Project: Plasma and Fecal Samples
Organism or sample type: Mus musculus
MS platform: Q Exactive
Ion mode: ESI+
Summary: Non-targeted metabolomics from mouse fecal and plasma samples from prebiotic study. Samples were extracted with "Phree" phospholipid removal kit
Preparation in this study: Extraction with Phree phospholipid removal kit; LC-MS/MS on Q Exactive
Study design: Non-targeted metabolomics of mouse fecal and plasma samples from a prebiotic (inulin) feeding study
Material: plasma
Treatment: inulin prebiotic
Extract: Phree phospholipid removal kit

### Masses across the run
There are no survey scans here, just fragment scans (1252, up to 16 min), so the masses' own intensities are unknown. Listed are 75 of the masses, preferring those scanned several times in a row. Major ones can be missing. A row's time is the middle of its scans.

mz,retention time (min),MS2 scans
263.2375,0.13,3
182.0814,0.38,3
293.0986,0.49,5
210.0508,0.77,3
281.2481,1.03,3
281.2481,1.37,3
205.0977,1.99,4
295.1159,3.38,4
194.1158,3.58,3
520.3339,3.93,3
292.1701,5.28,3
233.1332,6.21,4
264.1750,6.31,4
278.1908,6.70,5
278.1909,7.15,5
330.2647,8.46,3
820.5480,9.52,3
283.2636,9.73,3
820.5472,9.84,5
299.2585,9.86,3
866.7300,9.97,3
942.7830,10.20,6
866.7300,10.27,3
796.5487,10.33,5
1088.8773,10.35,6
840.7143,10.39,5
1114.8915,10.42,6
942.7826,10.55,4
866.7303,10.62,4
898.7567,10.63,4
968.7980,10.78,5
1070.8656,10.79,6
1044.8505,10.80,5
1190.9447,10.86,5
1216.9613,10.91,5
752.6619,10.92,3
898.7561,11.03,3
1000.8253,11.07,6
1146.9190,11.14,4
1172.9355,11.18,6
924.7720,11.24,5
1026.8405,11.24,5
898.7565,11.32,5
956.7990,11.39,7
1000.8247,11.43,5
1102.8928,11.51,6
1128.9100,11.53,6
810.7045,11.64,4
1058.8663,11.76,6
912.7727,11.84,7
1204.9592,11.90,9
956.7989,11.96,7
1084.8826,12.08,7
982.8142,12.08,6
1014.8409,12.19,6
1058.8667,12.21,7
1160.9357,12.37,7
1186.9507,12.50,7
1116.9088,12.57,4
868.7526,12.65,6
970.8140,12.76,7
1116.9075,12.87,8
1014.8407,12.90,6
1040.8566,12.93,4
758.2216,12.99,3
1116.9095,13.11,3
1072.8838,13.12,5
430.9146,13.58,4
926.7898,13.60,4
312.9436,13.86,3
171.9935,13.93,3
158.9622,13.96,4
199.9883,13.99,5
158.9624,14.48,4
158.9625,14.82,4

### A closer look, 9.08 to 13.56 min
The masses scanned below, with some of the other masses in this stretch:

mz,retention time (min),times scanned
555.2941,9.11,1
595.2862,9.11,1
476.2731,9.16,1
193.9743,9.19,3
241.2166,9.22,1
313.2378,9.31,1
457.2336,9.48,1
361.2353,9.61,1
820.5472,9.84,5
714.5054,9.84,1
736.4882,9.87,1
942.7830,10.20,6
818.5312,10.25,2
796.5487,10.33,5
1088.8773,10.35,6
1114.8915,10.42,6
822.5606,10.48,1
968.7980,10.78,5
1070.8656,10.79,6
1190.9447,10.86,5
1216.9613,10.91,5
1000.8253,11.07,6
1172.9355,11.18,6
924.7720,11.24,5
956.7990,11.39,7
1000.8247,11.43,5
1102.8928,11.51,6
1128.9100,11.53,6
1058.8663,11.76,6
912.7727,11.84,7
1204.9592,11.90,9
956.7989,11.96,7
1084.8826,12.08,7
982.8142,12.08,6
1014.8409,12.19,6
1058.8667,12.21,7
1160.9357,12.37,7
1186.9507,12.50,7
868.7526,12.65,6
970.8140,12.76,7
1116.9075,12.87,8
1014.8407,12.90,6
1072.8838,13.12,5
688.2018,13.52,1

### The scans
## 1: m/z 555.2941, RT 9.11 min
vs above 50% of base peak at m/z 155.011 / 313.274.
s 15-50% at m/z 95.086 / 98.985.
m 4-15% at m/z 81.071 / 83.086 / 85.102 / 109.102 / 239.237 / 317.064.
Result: Probably LPI 16:0, C25H49O12P, as [M+H-H2O]+.
Annotated peaks:
- 317.064: C9H18O10P+
- 313.274: C19H37O3+
- 239.237: C16H31O+
- 155.011: C3H8O5P+
- 109.102: C8H13+
- 98.985: H4O4P+
- 95.086: C7H11+
- 85.102: C6H13+
- 83.086: C6H11+
- 81.071: C6H9+

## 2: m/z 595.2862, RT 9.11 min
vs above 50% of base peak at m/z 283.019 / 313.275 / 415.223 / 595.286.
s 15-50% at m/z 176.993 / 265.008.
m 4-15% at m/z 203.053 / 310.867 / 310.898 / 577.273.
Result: Probably LPI 16:0, C25H49O12P, as [M+Na]+.
Annotated peaks:
- 595.286: C25H49NaO12P+ precursor
- 415.223: C19H37NaO6P+
- 313.275: C19H37O3+
- 283.019: C6H13NaO9P+
- 265.008: C6H11NaO8P+
- 203.053: C6H12NaO6+
- 176.993: C3H7NaO5P+

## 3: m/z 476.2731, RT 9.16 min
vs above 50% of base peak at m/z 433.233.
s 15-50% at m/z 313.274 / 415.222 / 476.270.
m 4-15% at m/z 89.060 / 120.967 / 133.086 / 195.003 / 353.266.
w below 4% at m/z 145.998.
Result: A weak lead: LPE 16:0, C21H44NO7P, [M+Na]+.
Annotated peaks:
- 433.233: C19H39NaO7P+ (loss of C2H5N)
- 415.222: C19H37NaO6P+ (loss of C2H7NO)
- 313.274: C19H37O3+
- 195.003: C3H9NaO6P+
- 133.086: C6H13O3+
- 89.060: C4H9O2+

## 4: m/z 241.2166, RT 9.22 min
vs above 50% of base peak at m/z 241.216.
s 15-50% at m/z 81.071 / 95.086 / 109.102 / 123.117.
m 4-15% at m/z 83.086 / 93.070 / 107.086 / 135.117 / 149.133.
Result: Likely formula C15H28O2 ([M+H]+, ion C15H29O2+).
Annotated peaks:
- 241.216: C15H29O2+ precursor
- 123.117: C9H15+
- 109.102: C8H13+
- 107.086: C8H11+
- 95.086: C7H11+
- 93.070: C7H9+
- 83.086: C6H11+
- 81.071: C6H9+

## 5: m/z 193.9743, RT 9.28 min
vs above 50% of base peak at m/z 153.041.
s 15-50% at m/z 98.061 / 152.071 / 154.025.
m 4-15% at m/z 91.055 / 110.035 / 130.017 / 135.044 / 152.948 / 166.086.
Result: No confident match or formula.

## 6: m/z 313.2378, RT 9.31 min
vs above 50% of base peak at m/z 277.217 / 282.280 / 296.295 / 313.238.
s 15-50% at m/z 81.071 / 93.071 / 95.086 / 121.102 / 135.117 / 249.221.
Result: Composition C18H33O4+; not identified further.
Annotated peaks:
- 313.238: C18H33O4+ precursor
- 277.217: C18H29O2+ (loss of 2 H2O)
- 249.221: C17H29O+ (loss of CH2O2 + H2O)
- 135.117: C10H15+
- 121.102: C9H13+
- 95.086: C7H11+
- 93.071: C7H9+
- 81.071: C6H9+

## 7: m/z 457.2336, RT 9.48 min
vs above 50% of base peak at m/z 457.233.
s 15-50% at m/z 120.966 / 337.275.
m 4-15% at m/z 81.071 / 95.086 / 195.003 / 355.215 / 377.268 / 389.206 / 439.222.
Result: Composition C21H39NaO7P+; not identified further.

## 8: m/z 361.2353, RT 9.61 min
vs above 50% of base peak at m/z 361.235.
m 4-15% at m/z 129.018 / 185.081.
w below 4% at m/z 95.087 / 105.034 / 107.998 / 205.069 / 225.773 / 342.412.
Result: Best ion formula, uncertain: C20H34NaO4+.
Annotated peaks:
- 361.235: C20H34NaO4+ precursor
- 185.081: C9H13O4+
- 129.018: C5H5O4+
- 105.034: C7H5O+
- 95.087: C7H11+

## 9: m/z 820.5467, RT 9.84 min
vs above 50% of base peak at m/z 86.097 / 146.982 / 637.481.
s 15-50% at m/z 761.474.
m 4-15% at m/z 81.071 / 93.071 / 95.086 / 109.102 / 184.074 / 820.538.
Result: Likely formula C44H80NO9P ([M+Na]+, ion C44H80NNaO9P+).
Annotated peaks:
- 761.474: C41H71NaO9P+ (loss of C3H9N)
- 146.982: C2H5NaO4P+
- 109.102: C8H13+
- 95.086: C7H11+
- 93.071: C7H9+
- 86.097: C5H12N+
- 81.071: C6H9+

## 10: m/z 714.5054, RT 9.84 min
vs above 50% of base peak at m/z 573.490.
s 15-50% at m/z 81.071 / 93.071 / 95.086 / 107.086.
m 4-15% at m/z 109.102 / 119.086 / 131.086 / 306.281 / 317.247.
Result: Level 3: PE 34:3 | C39H72NO8P | [M+H]+.
Annotated peaks:
- 573.490: C37H65O4+
- 306.281: C20H36NO+
- 131.086: C10H11+
- 119.086: C9H11+
- 109.102: C8H13+
- 107.086: C8H11+
- 95.086: C7H11+
- 93.071: C7H9+
- 81.071: C6H9+

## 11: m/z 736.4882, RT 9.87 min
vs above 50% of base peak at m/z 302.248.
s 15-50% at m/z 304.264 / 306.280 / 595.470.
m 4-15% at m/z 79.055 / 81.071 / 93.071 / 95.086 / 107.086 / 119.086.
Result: Elutes with scan 10, and the two masses fit one molecule, C39H72NO8P, as [M+H]+ there and [M+Na]+ here. Probably PE 34:3, C39H72NO8P, as [M+Na]+. This ion alone may not settle the call.
Annotated peaks:
- 595.470: C37H64NaO4+
- 306.280: C20H36NO+
- 304.264: C20H34NO+
- 302.248: C20H32NO+
- 119.086: C9H11+
- 107.086: C8H11+
- 95.086: C7H11+
- 93.071: C7H9+
- 81.071: C6H9+
- 79.055: C6H7+

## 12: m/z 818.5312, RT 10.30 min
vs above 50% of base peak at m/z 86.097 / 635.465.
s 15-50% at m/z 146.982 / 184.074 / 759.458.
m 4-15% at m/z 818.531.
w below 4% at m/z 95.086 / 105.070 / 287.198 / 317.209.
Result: Probably PC 36:5;O, C44H78NO9P, as [M+Na]+. This ion alone may not settle the call.
Annotated peaks:
- 818.531: C44H78NNaO9P+ precursor
- 759.458: C41H69NaO9P+ (loss of C3H9N)
- 146.982: C2H5NaO4P+
- 86.097: C5H12N+

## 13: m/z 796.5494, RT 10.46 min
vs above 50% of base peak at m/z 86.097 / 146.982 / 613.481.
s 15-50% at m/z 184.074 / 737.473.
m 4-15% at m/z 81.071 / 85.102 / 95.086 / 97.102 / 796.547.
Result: Appears at about the same time as scan 12, and together they fit one molecule, C44H78NO9P, as [M+Na]+ there and [M+H]+ here. From this scan alone: Probably PC 34:2;O, C42H80NO9P, as [M+Na]+.
Annotated peaks:
- 796.547: C42H80NNaO9P+ precursor
- 737.473: C39H71NaO9P+ (loss of C3H9N)
- 146.982: C2H5NaO4P+
- 97.102: C7H13+
- 95.086: C7H11+
- 86.097: C5H12N+
- 85.102: C6H13+
- 81.071: C6H9+

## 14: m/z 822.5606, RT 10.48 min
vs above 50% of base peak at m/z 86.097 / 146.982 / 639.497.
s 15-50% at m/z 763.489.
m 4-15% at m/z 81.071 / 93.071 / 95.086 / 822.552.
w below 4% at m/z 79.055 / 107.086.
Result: Probably PC 36:3;O, C44H82NO9P, as [M+Na]+.
Annotated peaks:
- 763.489: C41H73NaO9P+ (loss of C3H9N)
- 146.982: C2H5NaO4P+
- 95.086: C7H11+
- 93.071: C7H9+
- 86.097: C5H12N+
- 81.071: C6H9+

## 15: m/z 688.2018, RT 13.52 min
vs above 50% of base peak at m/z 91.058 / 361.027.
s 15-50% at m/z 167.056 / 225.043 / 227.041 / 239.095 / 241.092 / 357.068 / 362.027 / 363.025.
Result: No annotation.

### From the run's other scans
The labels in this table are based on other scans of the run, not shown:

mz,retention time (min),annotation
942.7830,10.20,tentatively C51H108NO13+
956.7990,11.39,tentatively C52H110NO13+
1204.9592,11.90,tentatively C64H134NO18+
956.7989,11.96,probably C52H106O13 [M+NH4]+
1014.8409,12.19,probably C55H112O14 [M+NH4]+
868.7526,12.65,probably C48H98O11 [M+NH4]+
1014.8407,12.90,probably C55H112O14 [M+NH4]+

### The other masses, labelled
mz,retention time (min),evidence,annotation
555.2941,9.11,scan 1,"likely LPI 16:0, C25H49O12P [M+H-H2O]+"
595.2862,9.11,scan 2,"likely LPI 16:0, C25H49O12P [M+Na]+"
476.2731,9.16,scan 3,"tentatively LPE 16:0, C21H44NO7P [M+Na]+"
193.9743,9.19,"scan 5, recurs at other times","unknown (perhaps background, or a peak's tail)"
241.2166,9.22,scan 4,probably C15H28O2 [M+H]+
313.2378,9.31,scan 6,C18H33O4+
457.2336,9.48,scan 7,probably C21H39NaO7P+
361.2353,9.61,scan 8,tentatively C20H34NaO4+
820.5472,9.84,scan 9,probably C44H80NO9P [M+Na]+
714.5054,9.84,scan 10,"PE 34:3, C39H72NO8P [M+H]+"
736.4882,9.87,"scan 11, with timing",probably [M+Na]+ of the molecule that gives 714.5054 (PE 34:3)
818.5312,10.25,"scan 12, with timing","likely PC 36:5;O, C44H78NO9P [M+Na]+, though it may just be [M+2Na-H]+ of the molecule that gives 796.5487 (likely PC 34:2;O)"
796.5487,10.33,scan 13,"likely PC 34:2;O, C42H80NO9P [M+Na]+"
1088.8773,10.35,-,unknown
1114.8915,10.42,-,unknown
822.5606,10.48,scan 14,"likely PC 36:3;O, C44H82NO9P [M+Na]+"
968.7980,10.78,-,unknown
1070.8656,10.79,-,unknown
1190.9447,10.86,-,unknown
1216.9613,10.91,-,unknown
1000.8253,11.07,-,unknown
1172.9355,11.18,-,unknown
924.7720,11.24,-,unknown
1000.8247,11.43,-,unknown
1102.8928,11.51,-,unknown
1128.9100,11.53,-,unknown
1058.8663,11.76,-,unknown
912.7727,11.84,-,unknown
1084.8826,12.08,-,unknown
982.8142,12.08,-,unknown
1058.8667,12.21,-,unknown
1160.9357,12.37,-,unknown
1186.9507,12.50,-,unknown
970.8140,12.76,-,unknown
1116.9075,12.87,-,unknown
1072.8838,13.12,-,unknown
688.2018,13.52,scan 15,unknown

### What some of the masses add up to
- At 9.84 min, 2 masses probably come from one molecule, PE 34:3 (C39H72NO8P): 714.5054 [M+H]+ and 736.4882 [M+Na]+.